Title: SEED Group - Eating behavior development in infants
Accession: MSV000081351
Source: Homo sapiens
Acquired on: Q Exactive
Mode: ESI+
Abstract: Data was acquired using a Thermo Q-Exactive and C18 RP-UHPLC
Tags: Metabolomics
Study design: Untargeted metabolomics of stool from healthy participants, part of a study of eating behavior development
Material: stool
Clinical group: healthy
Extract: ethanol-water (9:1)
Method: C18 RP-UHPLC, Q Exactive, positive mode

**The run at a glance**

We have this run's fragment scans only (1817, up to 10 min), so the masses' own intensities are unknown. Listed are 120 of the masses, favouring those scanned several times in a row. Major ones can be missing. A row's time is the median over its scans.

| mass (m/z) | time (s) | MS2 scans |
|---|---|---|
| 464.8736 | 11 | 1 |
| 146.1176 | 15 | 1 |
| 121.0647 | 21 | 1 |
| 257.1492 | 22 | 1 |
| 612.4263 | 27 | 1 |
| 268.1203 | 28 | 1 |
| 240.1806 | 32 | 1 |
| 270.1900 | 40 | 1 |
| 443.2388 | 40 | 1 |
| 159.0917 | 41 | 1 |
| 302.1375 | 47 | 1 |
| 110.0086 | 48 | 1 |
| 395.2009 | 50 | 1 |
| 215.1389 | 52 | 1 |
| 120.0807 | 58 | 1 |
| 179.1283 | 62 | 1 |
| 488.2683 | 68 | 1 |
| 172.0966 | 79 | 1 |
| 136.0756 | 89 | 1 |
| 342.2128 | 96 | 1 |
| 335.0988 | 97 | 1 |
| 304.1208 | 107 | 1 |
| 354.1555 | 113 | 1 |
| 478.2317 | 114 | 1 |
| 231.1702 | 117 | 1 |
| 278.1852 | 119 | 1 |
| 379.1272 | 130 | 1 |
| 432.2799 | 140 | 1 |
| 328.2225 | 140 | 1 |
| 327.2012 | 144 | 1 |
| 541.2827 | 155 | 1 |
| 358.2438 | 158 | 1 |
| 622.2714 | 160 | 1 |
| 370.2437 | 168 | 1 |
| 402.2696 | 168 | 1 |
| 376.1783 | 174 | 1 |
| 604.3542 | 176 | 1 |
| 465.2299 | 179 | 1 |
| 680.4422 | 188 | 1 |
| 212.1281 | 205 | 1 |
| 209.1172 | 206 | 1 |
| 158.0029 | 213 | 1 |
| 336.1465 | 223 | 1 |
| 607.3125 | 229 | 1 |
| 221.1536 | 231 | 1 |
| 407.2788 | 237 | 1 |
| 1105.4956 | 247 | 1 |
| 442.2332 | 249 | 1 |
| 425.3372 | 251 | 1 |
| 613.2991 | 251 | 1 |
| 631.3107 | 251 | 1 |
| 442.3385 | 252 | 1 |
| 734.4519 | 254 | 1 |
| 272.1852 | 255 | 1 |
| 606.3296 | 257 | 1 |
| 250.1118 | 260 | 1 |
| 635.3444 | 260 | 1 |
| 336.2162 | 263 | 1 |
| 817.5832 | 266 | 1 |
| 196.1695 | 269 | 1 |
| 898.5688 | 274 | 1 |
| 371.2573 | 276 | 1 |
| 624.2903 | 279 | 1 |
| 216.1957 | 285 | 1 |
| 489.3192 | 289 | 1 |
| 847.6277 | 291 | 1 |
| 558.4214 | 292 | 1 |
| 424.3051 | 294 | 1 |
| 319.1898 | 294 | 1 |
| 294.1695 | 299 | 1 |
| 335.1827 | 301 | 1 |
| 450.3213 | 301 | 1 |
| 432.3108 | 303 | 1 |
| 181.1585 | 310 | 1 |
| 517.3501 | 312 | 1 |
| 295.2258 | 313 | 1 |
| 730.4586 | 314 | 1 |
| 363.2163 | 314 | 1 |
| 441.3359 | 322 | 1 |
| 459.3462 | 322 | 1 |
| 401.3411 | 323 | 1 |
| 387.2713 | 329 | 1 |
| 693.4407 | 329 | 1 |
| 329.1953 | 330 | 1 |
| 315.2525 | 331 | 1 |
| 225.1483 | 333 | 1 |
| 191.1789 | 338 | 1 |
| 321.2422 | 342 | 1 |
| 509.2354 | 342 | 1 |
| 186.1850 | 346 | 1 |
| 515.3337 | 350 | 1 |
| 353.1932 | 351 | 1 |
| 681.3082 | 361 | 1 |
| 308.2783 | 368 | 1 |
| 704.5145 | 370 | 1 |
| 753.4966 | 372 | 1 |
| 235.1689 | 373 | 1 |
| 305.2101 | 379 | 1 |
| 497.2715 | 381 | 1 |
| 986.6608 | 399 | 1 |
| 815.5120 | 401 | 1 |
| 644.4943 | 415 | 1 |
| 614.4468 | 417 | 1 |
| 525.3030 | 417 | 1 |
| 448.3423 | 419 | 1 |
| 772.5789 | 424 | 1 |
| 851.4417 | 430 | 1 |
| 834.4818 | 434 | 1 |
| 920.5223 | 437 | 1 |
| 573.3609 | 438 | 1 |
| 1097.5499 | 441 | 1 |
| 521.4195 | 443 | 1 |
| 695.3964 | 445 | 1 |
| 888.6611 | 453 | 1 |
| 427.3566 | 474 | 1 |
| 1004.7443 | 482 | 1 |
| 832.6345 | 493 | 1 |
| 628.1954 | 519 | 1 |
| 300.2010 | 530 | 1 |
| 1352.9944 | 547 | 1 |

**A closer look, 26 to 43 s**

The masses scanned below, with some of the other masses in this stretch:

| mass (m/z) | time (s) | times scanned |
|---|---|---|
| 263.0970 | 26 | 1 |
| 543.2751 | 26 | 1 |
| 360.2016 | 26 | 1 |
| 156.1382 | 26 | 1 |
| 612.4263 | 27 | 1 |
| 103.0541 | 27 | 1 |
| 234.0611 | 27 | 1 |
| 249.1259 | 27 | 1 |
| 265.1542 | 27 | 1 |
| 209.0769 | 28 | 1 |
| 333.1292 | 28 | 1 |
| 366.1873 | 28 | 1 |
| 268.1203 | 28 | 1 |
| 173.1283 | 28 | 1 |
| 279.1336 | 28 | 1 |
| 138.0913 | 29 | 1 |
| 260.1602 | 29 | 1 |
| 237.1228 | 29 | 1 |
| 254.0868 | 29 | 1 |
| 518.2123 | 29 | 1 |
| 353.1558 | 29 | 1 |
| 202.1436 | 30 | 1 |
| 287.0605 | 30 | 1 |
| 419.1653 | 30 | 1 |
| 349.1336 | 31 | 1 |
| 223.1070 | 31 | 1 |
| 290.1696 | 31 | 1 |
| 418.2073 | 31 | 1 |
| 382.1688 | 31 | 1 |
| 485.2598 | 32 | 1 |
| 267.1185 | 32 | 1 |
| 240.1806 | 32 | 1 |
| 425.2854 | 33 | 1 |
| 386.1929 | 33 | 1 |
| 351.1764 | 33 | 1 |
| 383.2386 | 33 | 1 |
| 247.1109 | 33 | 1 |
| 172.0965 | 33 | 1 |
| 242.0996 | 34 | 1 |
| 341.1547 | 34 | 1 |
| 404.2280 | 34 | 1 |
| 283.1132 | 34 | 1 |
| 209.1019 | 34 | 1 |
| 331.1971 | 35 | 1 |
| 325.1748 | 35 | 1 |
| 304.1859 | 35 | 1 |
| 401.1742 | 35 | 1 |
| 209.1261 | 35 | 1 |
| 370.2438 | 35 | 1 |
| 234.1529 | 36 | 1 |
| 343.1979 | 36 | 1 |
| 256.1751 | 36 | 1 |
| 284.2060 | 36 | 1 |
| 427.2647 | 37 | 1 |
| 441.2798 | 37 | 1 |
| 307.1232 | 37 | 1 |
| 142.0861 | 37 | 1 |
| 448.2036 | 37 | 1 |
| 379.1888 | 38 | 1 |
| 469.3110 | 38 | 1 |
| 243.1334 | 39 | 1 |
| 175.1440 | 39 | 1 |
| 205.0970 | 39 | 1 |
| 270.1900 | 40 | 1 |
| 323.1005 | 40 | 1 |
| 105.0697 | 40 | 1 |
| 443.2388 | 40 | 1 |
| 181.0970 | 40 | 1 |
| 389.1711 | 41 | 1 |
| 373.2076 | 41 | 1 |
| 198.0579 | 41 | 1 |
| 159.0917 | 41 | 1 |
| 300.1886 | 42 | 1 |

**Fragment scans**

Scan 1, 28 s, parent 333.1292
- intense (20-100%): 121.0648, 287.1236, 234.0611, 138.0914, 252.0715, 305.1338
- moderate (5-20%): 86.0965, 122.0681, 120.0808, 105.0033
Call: Formula only (level 4): C13H20N2O8, [M+H]+.
Assigned peaks: 86.0965 = C5H12N+; 120.0808 = C8H10N+; 121.0648 = C8H9O+; 138.0914 = C8H12NO+; 234.0611 = C8H12NO7+ (C5H9NO lost); 252.0715 = C8H14NO8+ (C5H7N lost); 287.1236 = C12H19N2O6+ (CH2O2 lost); 305.1338 = C12H21N2O7+ (CO lost)

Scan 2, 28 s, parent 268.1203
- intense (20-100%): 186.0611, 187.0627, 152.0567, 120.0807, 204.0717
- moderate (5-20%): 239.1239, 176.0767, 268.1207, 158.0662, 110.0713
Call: By mass alone: 120.0807 C8H10N+, 110.0713 C5H8N3+. No formula scored well. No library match.

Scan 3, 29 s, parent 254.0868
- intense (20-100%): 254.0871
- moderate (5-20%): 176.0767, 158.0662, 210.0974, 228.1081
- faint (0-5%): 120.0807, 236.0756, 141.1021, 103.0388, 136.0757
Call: Neutral losses: H2O to 236.0756, CO2 to 210.0974. By mass alone: 103.0388 C4H7O3+. No formula scored well. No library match.

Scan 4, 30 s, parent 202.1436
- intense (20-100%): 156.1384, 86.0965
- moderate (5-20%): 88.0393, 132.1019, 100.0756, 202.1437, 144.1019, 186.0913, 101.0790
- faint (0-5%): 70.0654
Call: Likely formula C10H19NO3 ([M+H]+, ion C10H20NO3+). Likely class: Carboxylic acids and derivatives.
Chance of each structure for C10H19NO3 [M+H]+: CC(=O)C(C)NC(CC(C)C)C(=O)O (in silico), p=0.08; CCC(C)C(NC(C)C(C)=O)C(=O)O (in silico), p=0.07; not listed, p=0.85
Assigned peaks: 70.0654 = C4H8N+; 86.0965 = C5H12N+; 88.0393 = C3H6NO2+; 100.0756 = C5H10NO+; 132.1019 = C6H14NO2+ (C4H6O lost); 144.1019 = C7H14NO2+ (C3H6O lost); 156.1384 = C9H18NO+ (CH2O2 lost); 202.1437 = C10H20NO3+ precursor

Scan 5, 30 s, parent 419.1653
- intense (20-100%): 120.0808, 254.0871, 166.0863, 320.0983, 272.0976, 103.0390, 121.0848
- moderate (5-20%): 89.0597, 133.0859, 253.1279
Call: Ranked ion formulas (unconfirmed): C17H27N2O10+, score 0.72. The first would be C17H26N2O10 as [M+H]+. Assuming C17H27N2O10+: assigned product ions: 320.0983 C12H18NO9+, 272.0976 C8H18NO9+, 254.0871 C8H16NO8+, 253.1279 C10H21O7+, 166.0863 C9H12NO2+, 133.0859 C6H13O3+, 120.0808 C8H10N+, 103.0390 C4H7O3+, 89.0597 C4H9O2+. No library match.

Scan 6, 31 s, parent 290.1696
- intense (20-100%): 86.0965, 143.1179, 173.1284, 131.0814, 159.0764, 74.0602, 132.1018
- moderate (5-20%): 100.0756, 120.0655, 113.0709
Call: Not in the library, but it fragments like Ser-Ile (CCC(C)C(NC(=O)C(N)CO)C(=O)O) offset by +71.0371 = +C3H5NO. Likely C12H23N3O5, observed as [M+H]+. Treat the relationship as a lead only.
Assigned peaks: 74.0602 = C3H8NO+; 86.0965 = C5H12N+; 100.0756 = C5H10NO+; 120.0655 = C4H10NO3+; 131.0814 = C5H11N2O2+; 132.1018 = C6H14NO2+; 143.1179 = C7H15N2O+; 159.0764 = C6H11N2O3+; 173.1284 = C8H17N2O2+

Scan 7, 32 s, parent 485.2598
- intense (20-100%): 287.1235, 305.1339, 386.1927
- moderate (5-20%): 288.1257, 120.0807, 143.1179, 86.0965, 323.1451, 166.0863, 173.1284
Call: Ion formula probably C22H37N4O8+.
Assigned peaks: 86.0965 = C5H12N+; 120.0807 = C8H10N+; 143.1179 = C7H15N2O+; 166.0863 = C9H12NO2+; 173.1284 = C8H17N2O2+; 287.1235 = C12H19N2O6+; 305.1339 = C12H21N2O7+; 323.1451 = C12H23N2O8+; 386.1927 = C17H28N3O7+ (C5H9NO lost)

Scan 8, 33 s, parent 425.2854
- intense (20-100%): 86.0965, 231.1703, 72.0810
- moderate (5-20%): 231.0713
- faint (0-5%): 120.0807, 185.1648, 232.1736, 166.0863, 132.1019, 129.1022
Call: By mass alone: 86.0965 C5H12N+, 72.0810 C4H10N+. Ranked ion formulas (unconfirmed): C19H41N2O8+, score 0.09. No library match.

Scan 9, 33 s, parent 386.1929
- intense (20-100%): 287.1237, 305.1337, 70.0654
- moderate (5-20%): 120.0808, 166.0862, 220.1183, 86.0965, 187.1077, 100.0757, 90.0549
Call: By mass alone: 120.0808 C8H10N+, 100.0757 C5H10NO+, 90.0549 C3H8NO2+, 86.0965 C5H12N+, 70.0654 C4H8N+. No formula scored well. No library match.

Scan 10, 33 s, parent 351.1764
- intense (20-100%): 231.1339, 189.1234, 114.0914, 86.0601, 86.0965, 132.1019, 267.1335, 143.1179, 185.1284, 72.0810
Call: Likely formula C14H26N2O8 ([M+H]+, ion C14H27N2O8+).
Assigned peaks: 72.0810 = C4H10N+; 86.0601 = C4H8NO+; 86.0965 = C5H12N+; 114.0914 = C6H12NO+; 132.1019 = C6H14NO2+; 143.1179 = C7H15N2O+; 185.1284 = C9H17N2O2+; 189.1234 = C8H17N2O3+; 231.1339 = C10H19N2O4+; 267.1335 = C13H19N2O4+

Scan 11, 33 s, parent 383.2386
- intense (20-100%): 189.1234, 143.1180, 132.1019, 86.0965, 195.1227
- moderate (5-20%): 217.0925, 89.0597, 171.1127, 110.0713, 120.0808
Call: By mass alone: 171.1127 C8H15N2O2+, 143.1180 C7H15N2O+, 132.1019 C6H14NO2+, 120.0808 C8H10N+, 110.0713 C5H8N3+, 89.0597 C4H9O2+, 86.0965 C5H12N+. No formula scored well. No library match.

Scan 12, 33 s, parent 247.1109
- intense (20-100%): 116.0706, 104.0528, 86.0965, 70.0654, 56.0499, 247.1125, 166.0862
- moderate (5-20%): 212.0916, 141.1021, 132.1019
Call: Likely Methionylproline, CSCCC(N)C(=O)N1CCCC1C(=O)O or a close isomer (C10H18N2O3S, [M+H]+). Likely class: Carboxylic acids and derivatives.
Assigned peaks: 56.0499 = C3H6N+; 70.0654 = C4H8N+; 86.0965 = C5H12N+; 104.0528 = C4H10NS+; 116.0706 = C5H10NO2+; 132.1019 = C6H14NO2+; 141.1021 = C7H13N2O+; 166.0862 = C9H12NO2+; 247.1125 = C10H19N2O3S+ precursor

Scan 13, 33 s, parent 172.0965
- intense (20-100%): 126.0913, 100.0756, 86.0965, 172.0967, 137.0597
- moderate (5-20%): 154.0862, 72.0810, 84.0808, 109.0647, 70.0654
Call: Likely formula C8H13NO3 ([M+H]+, ion C8H14NO3+).
Assigned peaks: 70.0654 = C4H8N+; 72.0810 = C4H10N+; 84.0808 = C5H10N+ (C3H4O3 lost); 86.0965 = C5H12N+ (C3H2O3 lost); 100.0756 = C5H10NO+ (C3H4O2 lost); 109.0647 = C7H9O+ (CH5NO2 lost); 126.0913 = C7H12NO+ (CH2O2 lost); 137.0597 = C8H9O2+ (H2O + NH3 lost); 154.0862 = C8H12NO2+ (H2O lost); 172.0967 = C8H14NO3+ precursor

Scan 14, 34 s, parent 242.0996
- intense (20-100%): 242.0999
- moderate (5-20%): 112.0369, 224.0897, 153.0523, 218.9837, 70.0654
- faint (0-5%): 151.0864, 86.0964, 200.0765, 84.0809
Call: Tentatively pantothenic acid, CC(C)(CO)C(O)C(=O)NCCC(=O)O (C9H17NO5, [M+Na]+).
Chance of each structure for C9H17NO5 [M+Na]+: pantothenic acid, CC(C)(CO)C(O)C(=O)NCCC(=O)O, p=0.56; not listed, p=0.44
Assigned peaks: 70.0654 = C4H8N+; 84.0809 = C5H10N+; 86.0964 = C5H12N+; 112.0369 = C3H7NNaO2+; 153.0523 = C6H10NaO3+ (C3H7NO2 lost); 224.0897 = C9H15NNaO4+ (H2O lost); 242.0999 = C9H17NNaO5+ precursor

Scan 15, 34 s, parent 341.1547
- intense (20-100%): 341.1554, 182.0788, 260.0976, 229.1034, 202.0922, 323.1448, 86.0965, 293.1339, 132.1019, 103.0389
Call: Neutral losses: H2O to 323.1448. By mass alone: 132.1019 C6H14NO2+, 103.0389 C4H7O3+, 86.0965 C5H12N+. No formula scored well. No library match.

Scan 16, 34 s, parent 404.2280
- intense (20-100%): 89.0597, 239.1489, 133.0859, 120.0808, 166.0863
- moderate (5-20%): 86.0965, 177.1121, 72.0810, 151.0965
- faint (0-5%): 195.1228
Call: Ranked ion formulas (unconfirmed): C19H34NO8+, score 0.80. Assuming C19H34NO8+: peaks explained: 239.1489 C10H23O6+, 195.1228 C8H19O5+, 177.1121 C8H17O4+, 166.0863 C9H12NO2+, 151.0965 C6H15O4+, 133.0859 C6H13O3+, 89.0597 C4H9O2+. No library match.

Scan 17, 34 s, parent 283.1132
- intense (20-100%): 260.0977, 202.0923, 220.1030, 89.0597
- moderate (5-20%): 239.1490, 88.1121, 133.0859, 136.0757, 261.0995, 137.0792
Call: Ion formula probably C12H20NaO6+. This spectrum alone may not be enough to confirm it. Some main peaks are unassigned, so the spectrum may be mixed.

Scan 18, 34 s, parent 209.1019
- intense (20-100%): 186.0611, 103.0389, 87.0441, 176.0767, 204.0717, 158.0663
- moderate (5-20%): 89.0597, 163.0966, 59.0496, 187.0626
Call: Composition C8H17O6+; not identified further.

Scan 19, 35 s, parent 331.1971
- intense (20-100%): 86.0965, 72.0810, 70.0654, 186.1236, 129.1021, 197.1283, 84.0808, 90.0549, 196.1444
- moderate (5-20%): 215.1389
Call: Likely formula C14H26N4O5 ([M+H]+, ion C14H27N4O5+).
Assigned peaks: 70.0654 = C4H8N+; 72.0810 = C4H10N+; 84.0808 = C5H10N+; 86.0965 = C5H12N+; 90.0549 = C3H8NO2+; 129.1021 = C6H13N2O+; 186.1236 = C8H16N3O2+; 196.1444 = C10H18N3O+; 197.1283 = C10H17N2O2+; 215.1389 = C10H19N2O3+

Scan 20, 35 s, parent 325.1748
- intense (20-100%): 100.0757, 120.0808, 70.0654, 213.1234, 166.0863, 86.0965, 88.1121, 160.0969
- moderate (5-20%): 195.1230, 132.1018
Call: Likely formula C16H24N2O5 ([M+H]+, ion C16H25N2O5+). This scan alone may not settle the call.
Assigned peaks: 70.0654 = C4H8N+; 86.0965 = C5H12N+; 88.1121 = C5H14N+; 100.0757 = C5H10NO+; 120.0808 = C8H10N+; 132.1018 = C6H14NO2+; 160.0969 = C7H14NO3+; 166.0863 = C9H12NO2+; 195.1230 = C8H19O5+; 213.1234 = C10H17N2O3+

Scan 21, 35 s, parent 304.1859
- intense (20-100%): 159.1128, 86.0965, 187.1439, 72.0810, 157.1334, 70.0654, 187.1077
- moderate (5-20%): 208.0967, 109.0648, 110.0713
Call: Likely formula C13H25N3O5 ([M+H]+, ion C13H26N3O5+).
Assigned peaks: 70.0654 = C4H8N+; 72.0810 = C4H10N+; 86.0965 = C5H12N+; 109.0648 = C7H9O+; 110.0713 = C5H8N3+; 157.1334 = C8H17N2O+; 159.1128 = C7H15N2O2+; 187.1077 = C8H15N2O3+; 187.1439 = C9H19N2O2+; 208.0967 = C11H14NO3+

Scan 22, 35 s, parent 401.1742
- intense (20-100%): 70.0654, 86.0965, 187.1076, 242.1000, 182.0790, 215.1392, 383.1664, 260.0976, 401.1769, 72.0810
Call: By mass alone: 86.0965 C5H12N+, 72.0810 C4H10N+, 70.0654 C4H8N+. Ranked ion formulas (unconfirmed): C14H29N2O11+, score 0.28. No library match.

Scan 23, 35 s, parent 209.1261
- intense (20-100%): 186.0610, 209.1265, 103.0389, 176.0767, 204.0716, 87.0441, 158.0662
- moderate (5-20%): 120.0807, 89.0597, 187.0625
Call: Composition C9H18N2NaO2+; not identified further. Another ion of the same compound would help confirm this. Some main peaks are unassigned, so the spectrum may be mixed.

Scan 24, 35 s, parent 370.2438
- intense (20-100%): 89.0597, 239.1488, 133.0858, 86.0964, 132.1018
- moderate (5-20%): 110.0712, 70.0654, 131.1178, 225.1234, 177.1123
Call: Ion formula probably C16H36NO8+. Another ion of the same compound would help confirm this.
Assigned peaks: 70.0654 = C4H8N+; 86.0964 = C5H12N+; 89.0597 = C4H9O2+; 132.1018 = C6H14NO2+; 133.0858 = C6H13O3+; 177.1123 = C8H17O4+; 239.1488 = C10H23O6+

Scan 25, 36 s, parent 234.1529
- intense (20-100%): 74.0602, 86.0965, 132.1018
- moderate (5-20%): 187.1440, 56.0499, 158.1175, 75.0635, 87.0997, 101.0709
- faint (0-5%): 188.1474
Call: [M+H]+ of C10H20N2O4; a weak lead is Ile-Thr, CCC(C)C(N)C(=O)NC(C(=O)O)C(C)O or something close to it. Likely class: Carboxylic acids and derivatives. What was isolated is the M+1 isotope of that ion.

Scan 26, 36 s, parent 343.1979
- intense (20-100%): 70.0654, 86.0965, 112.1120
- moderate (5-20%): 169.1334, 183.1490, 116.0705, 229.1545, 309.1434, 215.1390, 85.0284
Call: Likely formula C15H26N4O5 ([M+H]+, ion C15H27N4O5+). This scan alone may not settle the call.
Chance of each structure for C15H26N4O5 [M+H]+: Leu-Asn-Pro, CC(C)CC(N)C(=O)NC(CC(N)=O)C(=O)N1CCCC1C(=O)O, p=0.05; Gln-Val-Pro, CC(C)C(NC(=O)C(N)CCC(N)=O)C(=O)N1CCCC1C(=O)O, p=0.03; Asn-Ile-Pro, CCC(C)C(NC(=O)C(N)CC(N)=O)C(=O)N1CCCC1C(=O)O, p=0.03; not listed, p=0.89
Assigned peaks: 70.0654 = C4H8N+; 85.0284 = C4H5O2+; 86.0965 = C5H12N+; 112.1120 = C7H14N+; 116.0705 = C5H10NO2+; 169.1334 = C9H17N2O+; 183.1490 = C10H19N2O+; 215.1390 = C10H19N2O3+; 229.1545 = C11H21N2O3+

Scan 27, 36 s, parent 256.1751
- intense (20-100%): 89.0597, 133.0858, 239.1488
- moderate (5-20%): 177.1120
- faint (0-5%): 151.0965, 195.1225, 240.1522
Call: Likely pentaethylene glycol, OCCOCCOCCOCCOCCO or a close isomer (C10H22O6, [M+NH4]+).
Chance of each structure for C10H22O6 [M+NH4]+: pentaethylene glycol, OCCOCCOCCOCCOCCO, p=0.46; not listed, p=0.54
Assigned peaks: 89.0597 = C4H9O2+; 133.0858 = C6H13O3+; 151.0965 = C6H15O4+; 177.1120 = C8H17O4+; 239.1488 = C10H23O6+ (NH3 lost)

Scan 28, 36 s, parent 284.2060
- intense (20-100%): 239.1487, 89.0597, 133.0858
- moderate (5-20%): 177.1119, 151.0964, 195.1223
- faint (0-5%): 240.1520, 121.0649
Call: Tentatively 3,6,9,12,15-Pentaoxaheptadecan-1-ol, CCOCCOCCOCCOCCOCCO (C12H26O6, [M+NH4]+).
Chance of each structure for C12H26O6 [M+NH4]+: 3,6,9,12,15-Pentaoxaheptadecan-1-ol, CCOCCOCCOCCOCCOCCO, p=0.55; not listed, p=0.45
Assigned peaks: 89.0597 = C4H9O2+; 133.0858 = C6H13O3+; 151.0964 = C6H15O4+; 195.1223 = C8H19O5+ (C4H11NO lost); 239.1487 = C10H23O6+ (C2H7N lost)

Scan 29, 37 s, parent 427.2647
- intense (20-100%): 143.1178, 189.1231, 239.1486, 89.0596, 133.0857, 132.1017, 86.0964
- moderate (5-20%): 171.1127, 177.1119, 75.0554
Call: By mass alone: 143.1178 C7H15N2O+, 89.0596 C4H9O2+, 86.0964 C5H12N+, 75.0554 C2H7N2O+. Ranked ion formulas (unconfirmed): C18H39N2O9+, score 0.15. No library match.

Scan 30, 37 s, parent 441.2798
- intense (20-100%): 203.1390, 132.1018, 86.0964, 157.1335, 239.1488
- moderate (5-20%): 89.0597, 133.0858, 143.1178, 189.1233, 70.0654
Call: By mass alone: 157.1335 C8H17N2O+, 143.1178 C7H15N2O+, 133.0858 C6H13O3+, 132.1018 C6H14NO2+, 89.0597 C4H9O2+, 86.0964 C5H12N+, 70.0654 C4H8N+. Ranked ion formulas (unconfirmed): C19H41N2O9+, score 0.20. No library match.

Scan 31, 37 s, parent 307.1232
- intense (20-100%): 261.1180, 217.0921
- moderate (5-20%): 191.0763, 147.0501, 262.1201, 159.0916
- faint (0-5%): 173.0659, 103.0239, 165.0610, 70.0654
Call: Neutral losses: CH2O2 to 261.1180. By mass alone: 159.0916 C10H11N2+. No formula scored well. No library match.

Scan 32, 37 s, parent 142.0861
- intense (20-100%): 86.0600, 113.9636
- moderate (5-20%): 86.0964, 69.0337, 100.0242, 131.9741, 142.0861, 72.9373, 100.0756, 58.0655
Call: Composition C7H12NO2+; not identified further. Possibly formed in the source.
Assigned peaks: 58.0655 = C3H8N+ (C4H4O2 lost); 69.0337 = C4H5O+ (C3H7NO lost); 86.0600 = C4H8NO+ (C3H4O lost); 86.0964 = C5H12N+ (C2O2 lost); 100.0756 = C5H10NO+ (C2H2O lost); 142.0861 = C7H12NO2+ precursor

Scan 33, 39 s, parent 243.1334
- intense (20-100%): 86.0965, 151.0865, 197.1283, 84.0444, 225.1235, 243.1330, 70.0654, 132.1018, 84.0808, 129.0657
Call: Likely formula C11H18N2O4 ([M+H]+, ion C11H19N2O4+).
Chance of each structure for C11H18N2O4 [M+H]+: 3-(5-butan-2-yl-3,6-dioxopiperazin-2-yl)propanoic acid, CCC(C)C1NC(=O)C(CCC(=O)O)NC1=O, p=0.06; CC(C)CC1NC(=O)C(CCC(=O)O)NC1=O, p=0.04; PyroglutamylIsoleucine, CCC(C)C(NC(=O)C1CCC(=O)N1)C(=O)O, p=0.03; not listed, p=0.87
Assigned peaks: 70.0654 = C4H8N+; 84.0444 = C4H6NO+; 84.0808 = C5H10N+; 86.0965 = C5H12N+; 129.0657 = C5H9N2O2+; 132.1018 = C6H14NO2+; 151.0865 = C8H11N2O+ (C3H8O3 lost); 197.1283 = C10H17N2O2+ (CH2O2 lost); 225.1235 = C11H17N2O3+ (H2O lost); 243.1330 = C11H19N2O4+ precursor

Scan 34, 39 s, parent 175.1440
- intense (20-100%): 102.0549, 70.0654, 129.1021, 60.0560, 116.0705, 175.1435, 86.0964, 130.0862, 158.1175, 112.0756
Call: Composition C8H19N2O2+; not identified further.
Assigned peaks: 70.0654 = C4H8N+; 86.0964 = C5H12N+ (C3H7NO2 lost); 102.0549 = C4H8NO2+ (C4H11N lost); 112.0756 = C6H10NO+; 116.0705 = C5H10NO2+ (C3H9N lost); 129.1021 = C6H13N2O+ (C2H6O lost); 130.0862 = C6H12NO2+ (C2H7N lost); 158.1175 = C8H16NO2+ (NH3 lost); 175.1435 = C8H19N2O2+ precursor

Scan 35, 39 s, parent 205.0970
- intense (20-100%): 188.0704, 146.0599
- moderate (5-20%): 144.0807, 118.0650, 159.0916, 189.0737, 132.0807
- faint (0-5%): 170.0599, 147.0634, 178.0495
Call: Level 2: Tryptophan | C11H12N2O2 | [M+H]+ | NC(Cc1c[nH]c2ccccc12)C(=O)O Could also be O=C(O)CNCc1c[nH]c2ccccc12.
Assigned peaks: 118.0650 = C8H8N+ (C3H5NO2 lost); 132.0807 = C9H10N+ (C2H3NO2 lost); 144.0807 = C10H10N+ (CH3NO2 lost); 146.0599 = C9H8NO+ (C2H5NO lost); 159.0916 = C10H11N2+ (CH2O2 lost); 170.0599 = C11H8NO+ (H2O + NH3 lost); 188.0704 = C11H10NO2+ (NH3 lost)

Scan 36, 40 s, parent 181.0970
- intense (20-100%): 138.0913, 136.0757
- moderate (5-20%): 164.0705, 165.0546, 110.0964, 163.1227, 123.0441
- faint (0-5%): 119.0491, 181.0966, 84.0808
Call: Composition C9H13N2O2+; not identified further.
Assigned peaks: 110.0964 = C7H12N+ (C2HNO2 lost); 119.0491 = C8H7O+ (CH6N2O lost); 123.0441 = C7H7O2+ (C2H6N2 lost); 136.0757 = C8H10NO+ (CH3NO lost); 138.0913 = C8H12NO+ (HNCO lost); 164.0705 = C9H10NO2+ (NH3 lost); 181.0966 = C9H13N2O2+ precursor

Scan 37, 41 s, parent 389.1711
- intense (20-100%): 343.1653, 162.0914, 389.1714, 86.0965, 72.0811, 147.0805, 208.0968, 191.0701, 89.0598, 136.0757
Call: Likely formula C20H24N2O6 ([M+H]+, ion C20H25N2O6+).
Assigned peaks: 72.0811 = C4H10N+; 86.0965 = C5H12N+; 89.0598 = C4H9O2+; 136.0757 = C8H10NO+; 147.0805 = C10H11O+; 162.0914 = C10H12NO+; 191.0701 = C11H11O3+; 208.0968 = C11H14NO3+; 343.1653 = C19H23N2O4+ (CH2O2 lost); 389.1714 = C20H25N2O6+ precursor

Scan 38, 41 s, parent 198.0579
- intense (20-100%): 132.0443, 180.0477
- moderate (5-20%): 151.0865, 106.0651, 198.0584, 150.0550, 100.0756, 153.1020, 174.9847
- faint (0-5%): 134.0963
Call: Ion formula probably C9H12NO2S+.
Assigned peaks: 100.0756 = C5H10NO+ (C4H2OS lost); 106.0651 = C7H8N+ (C2H4O2S lost); 132.0443 = C8H6NO+; 134.0963 = C9H12N+ (O2S lost); 150.0550 = C8H8NO2+ (CH4S lost); 180.0477 = C9H10NOS+ (H2O lost); 198.0584 = C9H12NO2S+ precursor

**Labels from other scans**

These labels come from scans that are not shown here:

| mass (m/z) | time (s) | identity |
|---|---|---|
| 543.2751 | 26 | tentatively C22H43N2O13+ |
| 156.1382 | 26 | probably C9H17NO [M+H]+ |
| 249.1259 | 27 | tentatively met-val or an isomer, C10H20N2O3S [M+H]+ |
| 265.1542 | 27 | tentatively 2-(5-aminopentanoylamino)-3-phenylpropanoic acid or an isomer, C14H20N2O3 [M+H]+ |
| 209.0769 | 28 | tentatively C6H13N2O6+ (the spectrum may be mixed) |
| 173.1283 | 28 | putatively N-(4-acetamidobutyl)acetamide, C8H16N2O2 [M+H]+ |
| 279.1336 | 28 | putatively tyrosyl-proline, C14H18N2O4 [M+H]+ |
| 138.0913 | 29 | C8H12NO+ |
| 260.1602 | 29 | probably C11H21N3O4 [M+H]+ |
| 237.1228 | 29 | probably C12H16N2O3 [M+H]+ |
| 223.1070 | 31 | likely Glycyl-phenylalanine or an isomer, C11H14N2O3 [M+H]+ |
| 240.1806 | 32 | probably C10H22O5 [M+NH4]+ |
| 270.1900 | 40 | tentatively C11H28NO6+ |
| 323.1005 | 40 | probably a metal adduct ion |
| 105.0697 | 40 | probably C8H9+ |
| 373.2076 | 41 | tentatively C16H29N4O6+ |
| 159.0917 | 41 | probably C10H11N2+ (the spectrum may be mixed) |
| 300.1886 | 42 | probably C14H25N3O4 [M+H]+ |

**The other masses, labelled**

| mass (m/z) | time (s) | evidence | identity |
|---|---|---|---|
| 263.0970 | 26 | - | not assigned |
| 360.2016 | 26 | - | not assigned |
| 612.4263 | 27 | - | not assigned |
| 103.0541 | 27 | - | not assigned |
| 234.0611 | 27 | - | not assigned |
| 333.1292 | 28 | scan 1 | probably C13H20N2O8 [M+H]+ |
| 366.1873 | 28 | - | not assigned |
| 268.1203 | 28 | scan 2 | not assigned |
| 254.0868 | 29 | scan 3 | not assigned |
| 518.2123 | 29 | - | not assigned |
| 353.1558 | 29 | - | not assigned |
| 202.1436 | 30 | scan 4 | probably C10H19NO3 [M+H]+ |
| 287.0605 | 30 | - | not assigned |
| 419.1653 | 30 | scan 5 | not assigned |
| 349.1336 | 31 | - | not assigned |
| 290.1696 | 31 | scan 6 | probably C12H23N3O5 [M+H]+ |
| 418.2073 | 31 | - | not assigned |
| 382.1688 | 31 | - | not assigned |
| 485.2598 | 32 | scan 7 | tentatively C22H37N4O8+ |
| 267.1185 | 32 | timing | probably [M+2Na-H]+ of the molecule that gives 240.1806 (C10H22O5) |
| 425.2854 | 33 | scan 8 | not assigned |
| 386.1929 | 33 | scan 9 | not assigned |
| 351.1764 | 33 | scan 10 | probably C14H26N2O8 [M+H]+ |
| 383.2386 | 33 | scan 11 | not assigned |
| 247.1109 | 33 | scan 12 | likely Methionylproline or an isomer, C10H18N2O3S [M+H]+ |
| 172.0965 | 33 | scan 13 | probably C8H13NO3 [M+H]+ |
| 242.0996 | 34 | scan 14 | tentatively pantothenic acid, C9H17NO5 [M+Na]+ |
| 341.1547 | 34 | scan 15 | not assigned |
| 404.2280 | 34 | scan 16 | not assigned |
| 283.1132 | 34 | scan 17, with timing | tentatively C12H20NaO6+ (the spectrum may be mixed), though it may just be [M+2Na-H]+ of the molecule that gives 256.1751 (likely pentaethylene glycol or an isomer), usually a lab contaminant |
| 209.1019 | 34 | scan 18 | probably C8H17O6+ |
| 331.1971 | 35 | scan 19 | probably C14H26N4O5 [M+H]+ |
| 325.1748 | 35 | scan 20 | probably C16H24N2O5 [M+H]+ |
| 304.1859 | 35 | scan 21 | probably C13H25N3O5 [M+H]+ |
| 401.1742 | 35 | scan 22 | not assigned |
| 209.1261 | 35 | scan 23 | probably C9H18N2NaO2+ (the spectrum may be mixed) |
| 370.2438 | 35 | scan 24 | tentatively C16H36NO8+ |
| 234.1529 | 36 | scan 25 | perhaps an isotope peak of C10H21N2O4+ |
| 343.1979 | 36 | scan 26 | probably C15H26N4O5 [M+H]+ |
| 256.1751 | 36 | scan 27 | likely pentaethylene glycol or an isomer, C10H22O6 [M+NH4]+, usually a lab contaminant |
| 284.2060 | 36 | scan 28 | tentatively 3,6,9,12,15-Pentaoxaheptadecan-1-ol, C12H26O6 [M+NH4]+, usually a lab contaminant |
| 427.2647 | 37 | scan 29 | not assigned |
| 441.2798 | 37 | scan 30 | not assigned |
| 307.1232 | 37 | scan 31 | not assigned |
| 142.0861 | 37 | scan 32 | C7H12NO2+ |
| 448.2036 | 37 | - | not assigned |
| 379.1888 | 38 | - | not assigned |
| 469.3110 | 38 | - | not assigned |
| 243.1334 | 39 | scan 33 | probably C11H18N2O4 [M+H]+ |
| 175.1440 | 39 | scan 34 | C8H19N2O2+ |
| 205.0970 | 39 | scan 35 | putatively Tryptophan or an isomer, C11H12N2O2 [M+H]+ |
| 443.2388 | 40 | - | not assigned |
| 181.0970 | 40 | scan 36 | C9H13N2O2+ |
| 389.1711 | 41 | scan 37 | probably C20H24N2O6 [M+H]+ |
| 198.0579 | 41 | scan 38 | tentatively C9H12NO2S+ |

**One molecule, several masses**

- At 32 s, 2 masses probably come from one molecule, C10H22O5: 240.1806 [M+NH4]+ and 267.1185 [M+2Na-H]+.